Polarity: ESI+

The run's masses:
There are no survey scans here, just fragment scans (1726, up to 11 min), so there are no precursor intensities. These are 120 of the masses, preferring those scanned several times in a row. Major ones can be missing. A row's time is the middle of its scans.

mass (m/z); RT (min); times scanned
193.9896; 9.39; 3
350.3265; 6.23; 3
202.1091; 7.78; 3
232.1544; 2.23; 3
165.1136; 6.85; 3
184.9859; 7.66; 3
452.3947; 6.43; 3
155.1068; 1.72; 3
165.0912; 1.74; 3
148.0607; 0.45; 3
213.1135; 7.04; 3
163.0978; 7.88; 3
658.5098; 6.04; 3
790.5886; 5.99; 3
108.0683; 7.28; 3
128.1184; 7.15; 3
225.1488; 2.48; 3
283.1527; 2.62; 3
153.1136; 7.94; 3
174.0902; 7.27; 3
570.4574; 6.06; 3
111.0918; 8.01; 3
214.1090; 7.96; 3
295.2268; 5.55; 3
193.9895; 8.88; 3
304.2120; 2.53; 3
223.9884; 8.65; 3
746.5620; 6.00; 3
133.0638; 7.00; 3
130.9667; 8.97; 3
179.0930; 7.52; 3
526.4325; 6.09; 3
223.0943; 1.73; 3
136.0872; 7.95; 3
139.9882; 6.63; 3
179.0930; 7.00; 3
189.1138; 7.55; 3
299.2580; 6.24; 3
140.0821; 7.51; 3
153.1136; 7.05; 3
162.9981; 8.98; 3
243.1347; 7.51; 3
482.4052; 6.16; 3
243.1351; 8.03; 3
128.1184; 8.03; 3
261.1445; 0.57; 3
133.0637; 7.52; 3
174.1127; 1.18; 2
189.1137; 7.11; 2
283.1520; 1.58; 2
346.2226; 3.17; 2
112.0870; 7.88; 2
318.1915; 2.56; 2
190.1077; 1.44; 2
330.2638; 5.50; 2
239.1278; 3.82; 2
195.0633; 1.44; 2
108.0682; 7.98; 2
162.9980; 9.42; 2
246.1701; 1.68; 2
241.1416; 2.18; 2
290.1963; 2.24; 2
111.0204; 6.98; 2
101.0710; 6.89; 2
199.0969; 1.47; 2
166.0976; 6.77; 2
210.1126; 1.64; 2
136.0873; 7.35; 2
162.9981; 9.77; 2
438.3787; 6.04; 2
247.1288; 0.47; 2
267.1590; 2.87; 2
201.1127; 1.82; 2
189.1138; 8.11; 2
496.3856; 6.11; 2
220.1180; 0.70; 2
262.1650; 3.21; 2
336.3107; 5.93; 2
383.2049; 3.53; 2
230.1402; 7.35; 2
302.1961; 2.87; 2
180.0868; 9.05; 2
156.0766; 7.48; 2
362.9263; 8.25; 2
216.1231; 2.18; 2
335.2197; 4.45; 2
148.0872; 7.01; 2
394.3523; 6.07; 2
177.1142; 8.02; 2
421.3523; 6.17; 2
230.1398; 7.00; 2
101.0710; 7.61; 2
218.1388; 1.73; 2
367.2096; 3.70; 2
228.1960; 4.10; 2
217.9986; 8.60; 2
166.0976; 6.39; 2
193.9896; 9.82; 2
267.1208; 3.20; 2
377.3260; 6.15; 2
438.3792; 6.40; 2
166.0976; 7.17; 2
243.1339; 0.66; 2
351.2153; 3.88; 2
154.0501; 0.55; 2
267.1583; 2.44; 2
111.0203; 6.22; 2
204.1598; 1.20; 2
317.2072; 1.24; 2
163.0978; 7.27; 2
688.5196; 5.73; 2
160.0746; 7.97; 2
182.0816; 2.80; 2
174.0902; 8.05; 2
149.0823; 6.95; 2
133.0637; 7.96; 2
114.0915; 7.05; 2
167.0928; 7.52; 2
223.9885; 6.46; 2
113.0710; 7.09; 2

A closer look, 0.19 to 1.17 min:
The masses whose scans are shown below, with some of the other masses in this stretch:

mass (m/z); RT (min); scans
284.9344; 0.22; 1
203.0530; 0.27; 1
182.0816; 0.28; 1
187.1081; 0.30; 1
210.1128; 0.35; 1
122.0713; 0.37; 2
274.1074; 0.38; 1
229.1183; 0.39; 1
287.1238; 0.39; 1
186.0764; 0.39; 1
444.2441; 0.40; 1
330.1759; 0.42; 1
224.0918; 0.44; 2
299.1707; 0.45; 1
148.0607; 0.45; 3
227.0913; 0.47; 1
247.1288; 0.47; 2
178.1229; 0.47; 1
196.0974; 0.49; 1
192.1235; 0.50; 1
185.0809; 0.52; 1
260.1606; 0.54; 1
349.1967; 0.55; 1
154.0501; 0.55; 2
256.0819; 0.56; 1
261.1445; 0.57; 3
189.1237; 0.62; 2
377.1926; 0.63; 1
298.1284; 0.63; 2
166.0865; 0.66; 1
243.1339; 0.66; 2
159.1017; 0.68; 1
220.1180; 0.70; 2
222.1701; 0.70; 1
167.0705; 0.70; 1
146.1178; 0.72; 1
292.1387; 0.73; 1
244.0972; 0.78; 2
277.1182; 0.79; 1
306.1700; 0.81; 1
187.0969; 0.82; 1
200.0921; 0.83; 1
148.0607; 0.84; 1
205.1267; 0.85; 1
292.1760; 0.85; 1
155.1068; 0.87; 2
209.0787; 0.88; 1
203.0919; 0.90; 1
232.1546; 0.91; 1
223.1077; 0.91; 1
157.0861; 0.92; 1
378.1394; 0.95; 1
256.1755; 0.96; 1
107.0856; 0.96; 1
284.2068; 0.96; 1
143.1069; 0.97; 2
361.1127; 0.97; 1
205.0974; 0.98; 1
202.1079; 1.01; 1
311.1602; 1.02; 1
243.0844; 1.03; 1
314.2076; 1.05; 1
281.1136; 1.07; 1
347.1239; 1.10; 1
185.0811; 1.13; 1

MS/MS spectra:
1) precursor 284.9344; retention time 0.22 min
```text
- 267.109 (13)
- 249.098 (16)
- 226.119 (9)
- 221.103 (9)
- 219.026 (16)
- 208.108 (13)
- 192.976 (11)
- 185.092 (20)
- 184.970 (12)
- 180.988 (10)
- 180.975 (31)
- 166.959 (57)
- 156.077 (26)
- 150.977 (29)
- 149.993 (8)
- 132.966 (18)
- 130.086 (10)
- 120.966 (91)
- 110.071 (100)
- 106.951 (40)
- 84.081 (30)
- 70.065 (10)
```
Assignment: Small ions: 84.081 C5H10N+, 70.065 C4H8N+.

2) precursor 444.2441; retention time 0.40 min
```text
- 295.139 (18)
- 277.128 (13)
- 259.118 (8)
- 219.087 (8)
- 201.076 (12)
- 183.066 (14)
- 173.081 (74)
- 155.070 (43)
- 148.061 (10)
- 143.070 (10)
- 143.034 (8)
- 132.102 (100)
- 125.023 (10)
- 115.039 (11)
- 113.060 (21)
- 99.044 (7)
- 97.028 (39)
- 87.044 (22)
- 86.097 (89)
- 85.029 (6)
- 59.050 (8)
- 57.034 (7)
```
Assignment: Tentative formulas, best first: C18H38NO11+, score 0.86. Assuming C18H38NO11+: fragment formulas: 295.139 C12H23O8+, 219.087 C9H15O6+, 201.076 C9H13O5+, 183.066 C9H11O4+, 173.081 C8H13O4+, 155.070 C8H11O3+, 143.070 C7H11O3+, 143.034 C6H7O4+, 125.023 C6H5O3+, 115.039 C5H7O3+, 113.060 C6H9O2+, 99.044 C5H7O2+, 97.028 C5H5O2+, 87.044 C4H7O2+, 85.029 C4H5O2+, 59.050 C3H7O+, 57.034 C3H5O+.

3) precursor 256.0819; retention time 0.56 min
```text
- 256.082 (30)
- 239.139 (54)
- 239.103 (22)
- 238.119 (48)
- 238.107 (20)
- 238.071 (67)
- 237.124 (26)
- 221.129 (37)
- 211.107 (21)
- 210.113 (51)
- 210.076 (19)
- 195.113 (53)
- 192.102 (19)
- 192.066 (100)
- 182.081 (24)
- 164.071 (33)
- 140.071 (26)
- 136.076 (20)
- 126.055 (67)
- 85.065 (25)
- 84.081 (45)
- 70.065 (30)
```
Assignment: Likely formula C11H13NO6 ([M+H]+, ion C11H14NO6+).
Chance of each structure for C11H13NO6 [M+H]+: 2-(3,4-dimethyl-2,5-dioxopyrrol-1-yl)pentanedioic acid, CC1=C(C)C(=O)N(C(CCC(=O)O)C(=O)O)C1=O (11%); none of these (89%)
Assigned peaks: 70.065 = C4H8N+ loss of C7H6O6; 84.081 = C5H10N+ loss of C6H4O6; 85.065 = C5H9O+ loss of C6H5NO5; 126.055 = C6H8NO2+ loss of C5H6O4; 136.076 = C8H10NO+ loss of C3H4O5; 140.071 = C7H10NO2+ loss of C4H4O4; 164.071 = C9H10NO2+ loss of C2H4O4; 182.081 = C9H12NO3+ loss of C2H2O3; 192.066 = C10H10NO3+ loss of CH2O2 + H2O; 210.076 = C10H12NO4+ loss of CH2O2; 238.071 = C11H12NO5+ loss of H2O; 256.082 = C11H14NO6+ (precursor)

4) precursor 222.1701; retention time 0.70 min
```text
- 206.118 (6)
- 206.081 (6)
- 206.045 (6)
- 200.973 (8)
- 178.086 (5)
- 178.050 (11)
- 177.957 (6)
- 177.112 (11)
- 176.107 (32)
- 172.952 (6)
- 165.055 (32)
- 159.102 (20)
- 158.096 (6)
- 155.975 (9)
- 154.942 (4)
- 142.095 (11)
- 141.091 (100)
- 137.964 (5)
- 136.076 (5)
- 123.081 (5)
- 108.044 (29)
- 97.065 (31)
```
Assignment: Likely formula C10H20O4 ([M+NH4]+, ion C10H24NO4+).
Assigned peaks: 97.065 = C6H9O+; 123.081 = C8H11O+; 141.091 = C8H13O2+; 159.102 = C8H15O3+

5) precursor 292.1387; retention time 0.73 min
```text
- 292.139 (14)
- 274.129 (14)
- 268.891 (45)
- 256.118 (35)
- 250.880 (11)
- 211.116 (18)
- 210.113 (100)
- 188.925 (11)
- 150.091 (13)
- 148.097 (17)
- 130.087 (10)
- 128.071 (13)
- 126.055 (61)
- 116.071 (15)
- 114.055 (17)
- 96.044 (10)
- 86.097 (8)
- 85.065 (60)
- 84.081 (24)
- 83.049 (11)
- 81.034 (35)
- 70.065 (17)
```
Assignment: Likely formula C12H21NO7 ([M+H]+, ion C12H22NO7+).
Assigned peaks: 70.065 = C4H8N+; 81.034 = C5H5O+; 83.049 = C5H7O+; 84.081 = C5H10N+; 85.065 = C5H9O+; 86.097 = C5H12N+; 96.044 = C5H6NO+ loss of C7H16O6; 114.055 = C5H8NO2+ loss of C7H14O5; 116.071 = C5H10NO2+ loss of C7H12O5; 126.055 = C6H8NO2+ loss of C6H14O5; 128.071 = C6H10NO2+ loss of C6H12O5; 130.087 = C6H12NO2+ loss of C6H10O5; 148.097 = C6H14NO3+ loss of C6H8O4; 150.091 = C9H12NO+; 210.113 = C11H16NO3+; 256.118 = C12H18NO5+ loss of 2 H2O; 274.129 = C12H20NO6+ loss of H2O; 292.139 = C12H22NO7+ (precursor)

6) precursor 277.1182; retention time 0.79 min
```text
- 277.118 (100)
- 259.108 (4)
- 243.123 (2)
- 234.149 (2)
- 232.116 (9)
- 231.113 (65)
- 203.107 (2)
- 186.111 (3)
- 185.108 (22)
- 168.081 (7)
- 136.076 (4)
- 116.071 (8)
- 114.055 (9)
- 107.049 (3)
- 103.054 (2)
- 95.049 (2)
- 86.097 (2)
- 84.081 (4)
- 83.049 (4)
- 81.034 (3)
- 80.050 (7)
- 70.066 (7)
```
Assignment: Likely formula C14H16N2O4 ([M+H]+, ion C14H17N2O4+).
Assigned peaks: 70.066 = C4H8N+; 80.050 = C5H6N+ loss of C9H11NO4; 81.034 = C5H5O+ loss of C9H12N2O3; 83.049 = C5H7O+ loss of C9H10N2O3; 84.081 = C5H10N+ loss of C9H7NO4; 114.055 = C5H8NO2+ loss of C9H9NO2; 116.071 = C5H10NO2+ loss of C9H7NO2; 136.076 = C8H10NO+ loss of C6H7NO3; 168.081 = C12H10N+ loss of C2H7NO4; 185.108 = C12H13N2+ loss of C2H4O4; 231.113 = C13H15N2O2+ loss of CH2O2; 259.108 = C14H15N2O3+ loss of H2O; 277.118 = C14H17N2O4+ (precursor)

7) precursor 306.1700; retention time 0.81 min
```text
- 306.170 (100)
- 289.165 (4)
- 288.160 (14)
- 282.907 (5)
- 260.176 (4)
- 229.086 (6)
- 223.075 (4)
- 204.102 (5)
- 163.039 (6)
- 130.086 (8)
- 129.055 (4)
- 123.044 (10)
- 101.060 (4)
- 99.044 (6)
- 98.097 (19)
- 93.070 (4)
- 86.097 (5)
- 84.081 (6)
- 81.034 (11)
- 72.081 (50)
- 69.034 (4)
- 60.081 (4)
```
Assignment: The ion is C17H24NO4+.
Assigned peaks: 60.081 = C3H10N+; 69.034 = C4H5O+; 72.081 = C4H10N+; 81.034 = C5H5O+; 84.081 = C5H10N+; 86.097 = C5H12N+; 93.070 = C7H9+; 98.097 = C6H12N+; 99.044 = C5H7O2+; 101.060 = C5H9O2+; 123.044 = C7H7O2+ loss of C10H17NO2; 129.055 = C6H9O3+ loss of C11H15NO; 130.086 = C6H12NO2+ loss of C11H12O2; 163.039 = C9H7O3+ loss of C8H17NO; 204.102 = C12H14NO2+ loss of C5H10O2; 229.086 = C14H13O3+; 288.160 = C17H22NO3+ loss of H2O; 306.170 = C17H24NO4+ (precursor)

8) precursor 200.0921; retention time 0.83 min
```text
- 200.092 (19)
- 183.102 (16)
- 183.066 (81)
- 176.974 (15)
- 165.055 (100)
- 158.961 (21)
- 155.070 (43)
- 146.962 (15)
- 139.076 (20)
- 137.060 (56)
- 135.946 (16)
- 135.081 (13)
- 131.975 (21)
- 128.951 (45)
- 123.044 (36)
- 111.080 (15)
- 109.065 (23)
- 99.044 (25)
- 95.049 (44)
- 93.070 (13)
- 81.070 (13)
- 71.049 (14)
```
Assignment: The ion is C9H14NO4+.
Assigned peaks: 71.049 = C4H7O+ loss of C5H7NO3; 81.070 = C6H9+ loss of C3H5NO4; 93.070 = C7H9+ loss of C2H5NO4; 95.049 = C6H7O+ loss of C3H7NO3; 99.044 = C5H7O2+ loss of C4H7NO2; 109.065 = C7H9O+ loss of C2H5NO3; 111.080 = C7H11O+ loss of C2H3NO3; 123.044 = C7H7O2+ loss of C2H7NO2; 137.060 = C8H9O2+ loss of CH5NO2; 139.076 = C8H11O2+ loss of CH3NO2; 155.070 = C8H11O3+ loss of CH3NO; 165.055 = C9H9O3+ loss of H2O + NH3; 183.066 = C9H11O4+ loss of NH3; 200.092 = C9H14NO4+ (precursor)

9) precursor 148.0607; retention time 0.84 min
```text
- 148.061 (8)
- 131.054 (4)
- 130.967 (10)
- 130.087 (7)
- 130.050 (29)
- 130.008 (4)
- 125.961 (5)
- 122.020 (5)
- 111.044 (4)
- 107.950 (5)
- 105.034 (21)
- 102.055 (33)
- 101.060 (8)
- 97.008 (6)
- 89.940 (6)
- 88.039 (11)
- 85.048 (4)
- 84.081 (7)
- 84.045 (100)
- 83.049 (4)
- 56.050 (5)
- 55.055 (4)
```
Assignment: Formula C5H9NO4, ion [M+H]+. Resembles glutamic acid (NC(CCC(=O)O)C(=O)O) but not peak for peak; possibly an isomer.
Assigned peaks: 56.050 = C3H6N+ loss of C2H4O4; 84.045 = C4H6NO+ loss of CH2O2 + H2O; 102.055 = C4H8NO2+ loss of CH2O2; 130.050 = C5H8NO3+ loss of H2O; 148.061 = C5H10NO4+ (precursor)

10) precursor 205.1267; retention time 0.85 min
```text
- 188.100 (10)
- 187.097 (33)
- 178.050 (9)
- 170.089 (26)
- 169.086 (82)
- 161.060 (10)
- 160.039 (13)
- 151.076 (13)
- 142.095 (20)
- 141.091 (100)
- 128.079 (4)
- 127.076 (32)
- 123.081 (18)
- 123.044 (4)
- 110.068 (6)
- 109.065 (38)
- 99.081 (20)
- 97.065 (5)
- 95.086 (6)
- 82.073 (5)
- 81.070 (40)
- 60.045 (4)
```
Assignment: Likely formula C9H14O4 ([M+NH4]+, ion C9H18NO4+). The selected precursor is its M+1 isotope peak.

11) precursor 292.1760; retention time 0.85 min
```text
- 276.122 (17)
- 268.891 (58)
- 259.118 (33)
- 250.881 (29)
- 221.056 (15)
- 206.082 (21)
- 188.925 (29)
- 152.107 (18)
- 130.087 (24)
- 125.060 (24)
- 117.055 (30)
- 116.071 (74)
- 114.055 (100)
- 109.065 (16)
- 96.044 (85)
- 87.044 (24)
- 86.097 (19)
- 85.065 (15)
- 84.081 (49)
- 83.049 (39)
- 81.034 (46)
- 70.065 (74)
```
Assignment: Tentative composition C13H26NO6+.
Assigned peaks: 70.065 = C4H8N+; 81.034 = C5H5O+; 83.049 = C5H7O+; 84.081 = C5H10N+; 85.065 = C5H9O+; 86.097 = C5H12N+; 87.044 = C4H7O2+; 96.044 = C5H6NO+; 109.065 = C7H9O+; 114.055 = C5H8NO2+ loss of C8H18O4; 116.071 = C5H10NO2+ loss of C8H16O4; 117.055 = C5H9O3+ loss of C8H17NO3; 125.060 = C7H9O2+; 130.087 = C6H12NO2+ loss of C7H14O4; 152.107 = C9H14NO+

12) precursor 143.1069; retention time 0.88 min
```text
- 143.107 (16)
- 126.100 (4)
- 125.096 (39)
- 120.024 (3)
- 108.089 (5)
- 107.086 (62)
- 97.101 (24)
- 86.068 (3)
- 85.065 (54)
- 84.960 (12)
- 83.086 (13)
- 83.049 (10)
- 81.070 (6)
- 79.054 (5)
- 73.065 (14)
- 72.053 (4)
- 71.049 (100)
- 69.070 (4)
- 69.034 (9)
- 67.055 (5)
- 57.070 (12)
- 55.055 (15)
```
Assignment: The ion is C8H15O2+.
Assigned peaks: 55.055 = C4H7+ loss of C4H8O2; 57.070 = C4H9+ loss of C4H6O2; 67.055 = C5H7+ loss of C3H8O2; 69.034 = C4H5O+ loss of C4H10O; 71.049 = C4H7O+ loss of C4H8O; 73.065 = C4H9O+ loss of C4H6O; 79.054 = C6H7+; 81.070 = C6H9+ loss of C2H6O2; 83.049 = C5H7O+ loss of C3H8O; 83.086 = C6H11+ loss of C2H4O2; 85.065 = C5H9O+ loss of C3H6O; 97.101 = C7H13+ loss of CH2O2; 107.086 = C8H11+ loss of 2 H2O; 125.096 = C8H13O+ loss of H2O; 143.107 = C8H15O2+ (precursor)

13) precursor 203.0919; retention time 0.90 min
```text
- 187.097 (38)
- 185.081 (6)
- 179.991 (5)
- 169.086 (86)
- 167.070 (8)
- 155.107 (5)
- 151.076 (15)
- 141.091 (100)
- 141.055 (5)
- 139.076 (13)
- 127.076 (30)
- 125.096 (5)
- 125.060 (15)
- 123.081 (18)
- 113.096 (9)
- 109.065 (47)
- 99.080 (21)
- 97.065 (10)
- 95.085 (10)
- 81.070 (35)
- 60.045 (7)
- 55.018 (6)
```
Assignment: Tentative composition C9H15O5+. This scan alone may not settle the call.
Assigned peaks: 55.018 = C3H3O+ loss of C6H12O4; 81.070 = C6H9+ loss of C3H6O5; 95.085 = C7H11+ loss of C2H4O5; 97.065 = C6H9O+ loss of C3H6O4; 99.080 = C6H11O+ loss of C3H4O4; 109.065 = C7H9O+ loss of C2H6O4; 113.096 = C7H13O+ loss of C2H2O4; 123.081 = C8H11O+ loss of CH4O4; 125.060 = C7H9O2+ loss of C2H6O3; 125.096 = C8H13O+ loss of CH2O4; 127.076 = C7H11O2+ loss of C2H4O3; 139.076 = C8H11O2+ loss of CH2O2 + H2O; 141.055 = C7H9O3+ loss of C2H6O2; 141.091 = C8H13O2+ loss of CH2O3; 167.070 = C9H11O3+ loss of 2 H2O; 185.081 = C9H13O4+ loss of H2O

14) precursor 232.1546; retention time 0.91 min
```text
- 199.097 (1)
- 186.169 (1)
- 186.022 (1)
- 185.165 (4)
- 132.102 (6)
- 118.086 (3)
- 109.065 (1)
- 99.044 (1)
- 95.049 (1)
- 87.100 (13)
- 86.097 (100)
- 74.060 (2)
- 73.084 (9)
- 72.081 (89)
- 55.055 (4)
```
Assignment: The ion is C11H22NO4+.
Assigned peaks: 55.055 = C4H7+ loss of C7H15NO4; 72.081 = C4H10N+ loss of C7H12O4; 86.097 = C5H12N+ loss of C6H10O4; 132.102 = C6H14NO2+ loss of C5H8O2

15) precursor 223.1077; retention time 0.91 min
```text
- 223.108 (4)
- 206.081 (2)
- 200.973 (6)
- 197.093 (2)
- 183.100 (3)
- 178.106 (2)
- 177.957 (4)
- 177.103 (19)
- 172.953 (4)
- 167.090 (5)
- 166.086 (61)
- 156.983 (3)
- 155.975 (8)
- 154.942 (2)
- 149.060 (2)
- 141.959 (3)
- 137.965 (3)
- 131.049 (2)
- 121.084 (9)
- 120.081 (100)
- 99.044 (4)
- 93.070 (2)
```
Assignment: [M+H]+ of Glycyl-L-phenylalanine (C11H14N2O3); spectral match. NCC(=O)NC(Cc1ccccc1)C(=O)O.
Assigned peaks: 93.070 = C7H9+ (piece *Cc1ccccc1); 120.081 = C8H10N+ phenylalanine immonium; 131.049 = C9H7O+ loss of C2H8N2O2; 149.060 = C9H9O2+ (piece *C(Cc1ccccc1)C(=O)O); 166.086 = C9H12NO2+ (piece *NC(Cc1ccccc1)C(=O)O); 177.103 = C10H13N2O+ loss of CH2O2; 223.108 = C11H15N2O3+ (precursor)

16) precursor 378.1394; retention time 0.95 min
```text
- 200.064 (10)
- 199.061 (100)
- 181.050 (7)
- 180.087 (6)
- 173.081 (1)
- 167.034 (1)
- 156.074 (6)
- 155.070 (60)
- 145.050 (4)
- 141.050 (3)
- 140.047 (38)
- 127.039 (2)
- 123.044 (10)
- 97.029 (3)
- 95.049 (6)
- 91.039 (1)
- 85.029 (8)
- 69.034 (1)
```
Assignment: [M+NH4]+ of C15H20O10: Glucosyringic acid, COc1cc(C(=O)O)cc(OC)c1OC1OC(CO)C(O)C(O)C1O, or an isomer much like it.
Chance of each structure for C15H20O10 [M+NH4]+: Glucosyringic acid, COc1cc(C(=O)O)cc(OC)c1OC1OC(CO)C(O)C(O)C1O (40%); Benzoic acid + 1O, 2MeO, O-Hex, COc1cc(C(=O)OC2OC(CO)C(O)C(O)C2O)cc(OC)c1O (12%); none of these (48%)
Assigned peaks: 85.029 = C4H5O2+; 95.049 = C6H7O+; 123.044 = C7H7O2+; 140.047 = C7H8O3+•; 155.070 = C8H11O3+; 180.087 = C6H14NO5+ loss of C9H10O5; 181.050 = C9H9O4+ loss of C6H15NO6; 199.061 = C9H11O5+ loss of C6H13NO5

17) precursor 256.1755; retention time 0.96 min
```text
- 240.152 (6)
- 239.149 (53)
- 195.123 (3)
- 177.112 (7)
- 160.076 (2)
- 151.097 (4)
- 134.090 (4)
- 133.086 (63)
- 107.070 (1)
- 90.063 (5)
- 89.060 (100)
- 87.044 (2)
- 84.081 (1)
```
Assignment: C10H22O6, seen as [M+NH4]+; assigned to pentaethylene glycol, OCCOCCOCCOCCOCCO.
Chance of each structure for C10H22O6 [M+NH4]+: pentaethylene glycol, OCCOCCOCCOCCOCCO (91%); none of these (9%)
Assigned peaks: 89.060 = C4H9O2+ (piece *CCOCCO); 133.086 = C6H13O3+ (piece *CCOCCOCCO); 151.097 = C6H15O4+ (piece *OCCOCCOCCO); 177.112 = C8H17O4+ (piece *CCOCCOCCOCCO); 239.149 = C10H23O6+ loss of NH3

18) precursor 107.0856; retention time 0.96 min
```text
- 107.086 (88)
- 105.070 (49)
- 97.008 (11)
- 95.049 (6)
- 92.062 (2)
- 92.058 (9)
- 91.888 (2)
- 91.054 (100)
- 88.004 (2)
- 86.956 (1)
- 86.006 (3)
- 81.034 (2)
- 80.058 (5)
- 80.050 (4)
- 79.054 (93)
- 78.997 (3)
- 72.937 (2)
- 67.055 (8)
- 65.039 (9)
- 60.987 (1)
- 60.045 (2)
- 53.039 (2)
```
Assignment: The ion is C8H11+.
Chance of each structure for C8H12O [M+H-H2O]+: 2,5-dimethylcyclohexa-2,4-dien-1-ol, CC1=CC=C(C)C(O)C1 (7%); 1,5-dimethylcyclohexa-2,4-dien-1-ol, CC1=CC=CC(C)(O)C1 (6%); 1,4-dimethylcyclohexa-2,4-dien-1-ol, CC1=CCC(C)(O)C=C1 (5%); none of these (82%)
Assigned peaks: 65.039 = C5H5+ loss of C3H6; 67.055 = C5H7+ loss of C3H4; 79.054 = C6H7+ loss of C2H4; 91.054 = C7H7+ loss of CH4; 107.086 = C8H11+ (precursor)

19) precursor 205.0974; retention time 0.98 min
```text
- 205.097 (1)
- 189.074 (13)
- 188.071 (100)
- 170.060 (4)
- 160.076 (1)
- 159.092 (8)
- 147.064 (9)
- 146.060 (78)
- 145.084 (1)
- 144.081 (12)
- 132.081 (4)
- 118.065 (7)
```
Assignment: Putatively Tryptophan (C11H12N2O2, [M+H]+): NC(Cc1c[nH]c2ccccc12)C(=O)O The spectrum does not separate it from O=C(O)CNCc1c[nH]c2ccccc12.
Assigned peaks: 118.065 = C8H8N+ loss of C3H5NO2; 132.081 = C9H10N+ loss of C2H3NO2; 144.081 = C10H10N+ loss of CH3NO2; 146.060 = C9H8NO+ loss of C2H5NO; 159.092 = C10H11N2+ loss of CH2O2; 160.076 = C10H10NO+ loss of CH3NO; 170.060 = C11H8NO+ loss of H2O + NH3; 188.071 = C11H10NO2+ loss of NH3; 205.097 = C11H13N2O2+ (precursor)

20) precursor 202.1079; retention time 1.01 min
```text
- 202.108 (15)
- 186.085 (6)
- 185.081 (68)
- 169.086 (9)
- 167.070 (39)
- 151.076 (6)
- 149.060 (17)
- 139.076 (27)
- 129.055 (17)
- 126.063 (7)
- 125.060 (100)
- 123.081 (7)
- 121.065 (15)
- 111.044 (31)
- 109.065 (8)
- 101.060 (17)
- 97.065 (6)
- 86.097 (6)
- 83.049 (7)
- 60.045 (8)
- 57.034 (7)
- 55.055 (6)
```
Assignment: The ion is C9H16NO4+.
Assigned peaks: 55.055 = C4H7+ loss of C5H9NO4; 57.034 = C3H5O+ loss of C6H11NO3; 83.049 = C5H7O+ loss of C4H9NO3; 97.065 = C6H9O+ loss of C3H7NO3; 101.060 = C5H9O2+ loss of C4H7NO2; 109.065 = C7H9O+ loss of C2H7NO3; 111.044 = C6H7O2+ loss of C3H9NO2; 121.065 = C8H9O+; 123.081 = C8H11O+ loss of CH5NO3; 125.060 = C7H9O2+ loss of C2H7NO2; 129.055 = C6H9O3+ loss of C3H7NO; 139.076 = C8H11O2+ loss of CH5NO2; 149.060 = C9H9O2+ loss of 2 H2O + NH3; 167.070 = C9H11O3+ loss of H2O + NH3; 185.081 = C9H13O4+ loss of NH3; 202.108 = C9H16NO4+ (precursor)

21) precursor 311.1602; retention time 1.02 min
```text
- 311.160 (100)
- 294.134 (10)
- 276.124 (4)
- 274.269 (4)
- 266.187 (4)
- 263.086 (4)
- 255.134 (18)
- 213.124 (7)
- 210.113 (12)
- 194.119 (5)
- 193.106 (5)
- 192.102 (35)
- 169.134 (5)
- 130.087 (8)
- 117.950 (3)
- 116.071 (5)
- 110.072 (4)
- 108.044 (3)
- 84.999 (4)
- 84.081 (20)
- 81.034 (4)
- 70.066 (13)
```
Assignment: Tentative composition C15H23N2O5+.
Assigned peaks: 70.066 = C4H8N+; 81.034 = C5H5O+; 84.081 = C5H10N+; 108.044 = C6H6NO+; 116.071 = C5H10NO2+ loss of C10H13NO3; 130.087 = C6H12NO2+ loss of C9H11NO3; 169.134 = C9H17N2O+ loss of C6H6O4; 192.102 = C11H14NO2+ loss of C4H9NO3; 194.119 = C11H16NO2+ loss of C4H7NO3; 210.113 = C11H16NO3+ loss of C4H7NO2; 213.124 = C10H17N2O3+ loss of C5H6O2; 255.134 = C12H19N2O4+ loss of C3H4O; 276.124 = C15H18NO4+ loss of H2O + NH3; 294.134 = C15H20NO5+ loss of NH3; 311.160 = C15H23N2O5+ (precursor)

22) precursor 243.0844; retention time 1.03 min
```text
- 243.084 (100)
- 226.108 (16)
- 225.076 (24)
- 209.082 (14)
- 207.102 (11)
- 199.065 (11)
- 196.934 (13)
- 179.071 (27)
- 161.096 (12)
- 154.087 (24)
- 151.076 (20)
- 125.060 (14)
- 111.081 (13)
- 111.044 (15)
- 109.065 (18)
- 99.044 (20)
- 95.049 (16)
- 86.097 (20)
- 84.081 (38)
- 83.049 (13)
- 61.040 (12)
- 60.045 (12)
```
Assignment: Small ions: 111.081 C7H11O+, 99.044 C5H7O2+, 84.081 C5H10N+, 83.049 C5H7O+, 60.045 C2H6NO+.

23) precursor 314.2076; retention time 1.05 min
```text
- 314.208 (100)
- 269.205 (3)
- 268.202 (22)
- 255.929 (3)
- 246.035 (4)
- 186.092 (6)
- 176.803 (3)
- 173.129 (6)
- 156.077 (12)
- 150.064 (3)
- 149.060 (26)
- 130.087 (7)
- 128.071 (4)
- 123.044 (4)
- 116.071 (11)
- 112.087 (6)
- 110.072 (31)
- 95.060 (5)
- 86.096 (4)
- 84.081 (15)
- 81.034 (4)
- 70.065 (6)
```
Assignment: The ion is C15H28N3O4+.
Assigned peaks: 70.065 = C4H8N+; 81.034 = C5H5O+; 84.081 = C5H10N+; 86.096 = C5H12N+; 95.060 = C5H7N2+; 110.072 = C5H8N3+; 112.087 = C5H10N3+; 116.071 = C5H10NO2+ loss of C10H18N2O2; 123.044 = C7H7O2+ loss of C8H21N3O2; 128.071 = C6H10NO2+ loss of C9H18N2O2; 130.087 = C6H12NO2+ loss of C9H16N2O2; 149.060 = C9H9O2+; 156.077 = C6H10N3O2+ loss of C9H18O2; 173.129 = C8H17N2O2+ loss of C7H11NO2; 186.092 = C12H12NO+; 268.202 = C14H26N3O2+ loss of CH2O2; 314.208 = C15H28N3O4+ (precursor)

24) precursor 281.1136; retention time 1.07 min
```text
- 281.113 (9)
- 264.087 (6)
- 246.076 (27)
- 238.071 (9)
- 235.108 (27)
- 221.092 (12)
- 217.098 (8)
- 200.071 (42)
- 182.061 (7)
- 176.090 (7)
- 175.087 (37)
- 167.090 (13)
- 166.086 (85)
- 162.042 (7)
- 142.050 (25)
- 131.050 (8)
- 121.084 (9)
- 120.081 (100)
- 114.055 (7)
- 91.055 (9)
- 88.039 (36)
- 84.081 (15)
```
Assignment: [M+H]+ of C13H16N2O5. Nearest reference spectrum Asp-Phe, OC(=O)C(Cc1ccccc1)NC(=O)C(N)CC(=O)O; the fit is partial, so an isomer is as likely.
Assigned peaks: 88.039 = C3H6NO2+ loss of C10H11NO3; 91.055 = C7H7+ loss of C6H10N2O5; 120.081 = C8H10N+ loss of C5H7NO5; 131.050 = C9H7O+ loss of C4H10N2O4; 166.086 = C9H12NO2+ loss of C4H5NO3; 175.087 = C10H11N2O+ loss of C3H6O4; 182.061 = C12H8NO+; 200.071 = C12H10NO2+; 217.098 = C12H13N2O2+ loss of CH2O2 + H2O; 221.092 = C11H13N2O3+ loss of C2H4O2; 235.108 = C12H15N2O3+ loss of CH2O2; 246.076 = C13H12NO4+ loss of H2O + NH3; 264.087 = C13H14NO5+ loss of NH3; 281.113 = C13H17N2O5+ (precursor)

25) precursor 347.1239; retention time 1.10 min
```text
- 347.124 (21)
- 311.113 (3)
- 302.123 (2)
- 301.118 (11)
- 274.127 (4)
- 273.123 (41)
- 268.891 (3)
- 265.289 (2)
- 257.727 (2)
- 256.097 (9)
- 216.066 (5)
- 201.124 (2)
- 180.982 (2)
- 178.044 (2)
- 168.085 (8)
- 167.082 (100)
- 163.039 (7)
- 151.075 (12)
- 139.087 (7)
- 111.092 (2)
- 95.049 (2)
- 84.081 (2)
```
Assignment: Likely formula C17H18N2O6 ([M+H]+, ion C17H19N2O6+).
Assigned peaks: 139.087 = C7H11N2O+; 151.075 = C9H11O2+ loss of C8H8N2O4; 163.039 = C9H7O3+ loss of C8H12N2O3; 167.082 = C8H11N2O2+ loss of C9H8O4; 216.066 = C12H10NO3+ loss of C5H9NO3; 256.097 = C15H14NO3+ loss of C2H5NO3; 273.123 = C15H17N2O3+ loss of C2H2O3; 301.118 = C16H17N2O4+ loss of CH2O2; 347.124 = C17H19N2O6+ (precursor)

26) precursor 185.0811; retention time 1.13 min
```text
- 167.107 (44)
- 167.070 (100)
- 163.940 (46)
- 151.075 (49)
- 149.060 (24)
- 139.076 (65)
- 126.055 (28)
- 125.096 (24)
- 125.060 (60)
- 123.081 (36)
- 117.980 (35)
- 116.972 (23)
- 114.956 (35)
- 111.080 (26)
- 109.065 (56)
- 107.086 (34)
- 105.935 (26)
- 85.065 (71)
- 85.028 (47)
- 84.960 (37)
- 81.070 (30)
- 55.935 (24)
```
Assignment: The ion is C9H13O4+.
Chance of each structure for C9H12O4 [M+H]+: COc1cc(=O)oc(C)c1CCO (7%); 2-[(3Z)-3-ethylidene-2-oxooxan-4-yl]acetic acid, CC=C1C(=O)OCCC1CC(=O)O (6%); none of these (87%)
Assigned peaks: 81.070 = C6H9+ loss of C3H4O4; 85.028 = C4H5O2+ loss of C5H8O2; 85.065 = C5H9O+ loss of C4H4O3; 107.086 = C8H11+ loss of CH2O4; 109.065 = C7H9O+ loss of C2H4O3; 111.080 = C7H11O+ loss of C2H2O3; 123.081 = C8H11O+ loss of CH2O3; 125.060 = C7H9O2+ loss of C2H4O2; 139.076 = C8H11O2+ loss of CH2O2; 149.060 = C9H9O2+ loss of 2 H2O; 167.070 = C9H11O3+ loss of H2O

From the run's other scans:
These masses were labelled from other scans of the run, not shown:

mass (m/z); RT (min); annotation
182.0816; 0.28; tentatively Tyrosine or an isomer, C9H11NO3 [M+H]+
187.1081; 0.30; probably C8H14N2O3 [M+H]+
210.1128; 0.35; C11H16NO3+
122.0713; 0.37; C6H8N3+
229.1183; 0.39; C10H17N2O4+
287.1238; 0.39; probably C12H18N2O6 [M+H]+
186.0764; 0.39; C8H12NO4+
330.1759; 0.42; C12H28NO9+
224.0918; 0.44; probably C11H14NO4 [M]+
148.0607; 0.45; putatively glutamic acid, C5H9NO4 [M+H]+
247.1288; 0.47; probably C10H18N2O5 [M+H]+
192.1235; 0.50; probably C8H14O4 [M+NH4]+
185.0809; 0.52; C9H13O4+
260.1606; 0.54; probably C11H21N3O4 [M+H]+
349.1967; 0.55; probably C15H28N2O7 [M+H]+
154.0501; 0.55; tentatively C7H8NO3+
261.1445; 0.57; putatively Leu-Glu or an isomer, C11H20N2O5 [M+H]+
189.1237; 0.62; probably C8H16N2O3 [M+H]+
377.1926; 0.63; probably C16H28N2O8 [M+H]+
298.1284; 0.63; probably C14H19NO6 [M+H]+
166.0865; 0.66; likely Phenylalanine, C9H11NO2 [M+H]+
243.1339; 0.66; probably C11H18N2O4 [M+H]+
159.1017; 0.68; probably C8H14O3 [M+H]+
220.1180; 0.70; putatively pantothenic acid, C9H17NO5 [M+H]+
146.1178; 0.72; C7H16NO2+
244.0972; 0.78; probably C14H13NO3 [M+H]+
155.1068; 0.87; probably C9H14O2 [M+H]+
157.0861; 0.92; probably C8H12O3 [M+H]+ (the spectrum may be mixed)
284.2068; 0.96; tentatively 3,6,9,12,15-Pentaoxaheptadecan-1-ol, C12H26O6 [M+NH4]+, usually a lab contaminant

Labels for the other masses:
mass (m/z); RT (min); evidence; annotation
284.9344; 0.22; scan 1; not assigned
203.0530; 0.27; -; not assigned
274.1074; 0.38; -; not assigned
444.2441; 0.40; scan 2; not assigned
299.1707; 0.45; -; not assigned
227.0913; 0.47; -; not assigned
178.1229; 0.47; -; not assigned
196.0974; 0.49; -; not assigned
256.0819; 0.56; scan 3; probably C11H13NO6 [M+H]+
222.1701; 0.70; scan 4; probably C10H20O4 [M+NH4]+
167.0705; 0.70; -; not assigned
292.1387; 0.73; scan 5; probably C12H21NO7 [M+H]+
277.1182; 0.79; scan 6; probably C14H16N2O4 [M+H]+
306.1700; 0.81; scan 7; C17H24NO4+
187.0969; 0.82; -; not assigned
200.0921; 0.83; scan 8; C9H14NO4+
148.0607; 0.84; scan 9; tentatively glutamic acid or an isomer, C5H9NO4 [M+H]+
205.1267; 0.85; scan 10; perhaps an isotope peak of C9H18NO4+
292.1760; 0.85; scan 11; tentatively C13H26NO6+
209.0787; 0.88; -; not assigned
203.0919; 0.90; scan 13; tentatively C9H15O5+
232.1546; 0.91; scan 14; C11H22NO4+
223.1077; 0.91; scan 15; putatively Glycyl-L-phenylalanine, C11H14N2O3 [M+H]+
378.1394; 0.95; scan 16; Glucosyringic acid or an isomer, C15H20O10 [M+NH4]+
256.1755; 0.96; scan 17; pentaethylene glycol, C10H22O6 [M+NH4]+, usually a lab contaminant
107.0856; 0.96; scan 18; C8H11+
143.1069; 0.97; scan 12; C8H15O2+
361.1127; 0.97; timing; probably [M+H]+ of the molecule that gives 378.1394 (Glucosyringic acid or an isomer)
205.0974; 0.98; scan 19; putatively Tryptophan or an isomer, C11H12N2O2 [M+H]+
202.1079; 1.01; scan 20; C9H16NO4+
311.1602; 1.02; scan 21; tentatively C15H23N2O5+
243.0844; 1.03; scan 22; not assigned
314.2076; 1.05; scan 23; C15H28N3O4+
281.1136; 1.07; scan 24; tentatively Asp-Phe or an isomer, C13H16N2O5 [M+H]+
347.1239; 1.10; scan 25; probably C17H18N2O6 [M+H]+
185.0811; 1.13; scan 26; C9H13O4+

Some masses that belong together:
- At 0.95 min, 2 masses probably come from one molecule, Glucosyringic acid or an isomer (C15H20O10): 378.1394 [M+NH4]+ and 361.1127 [M+H]+.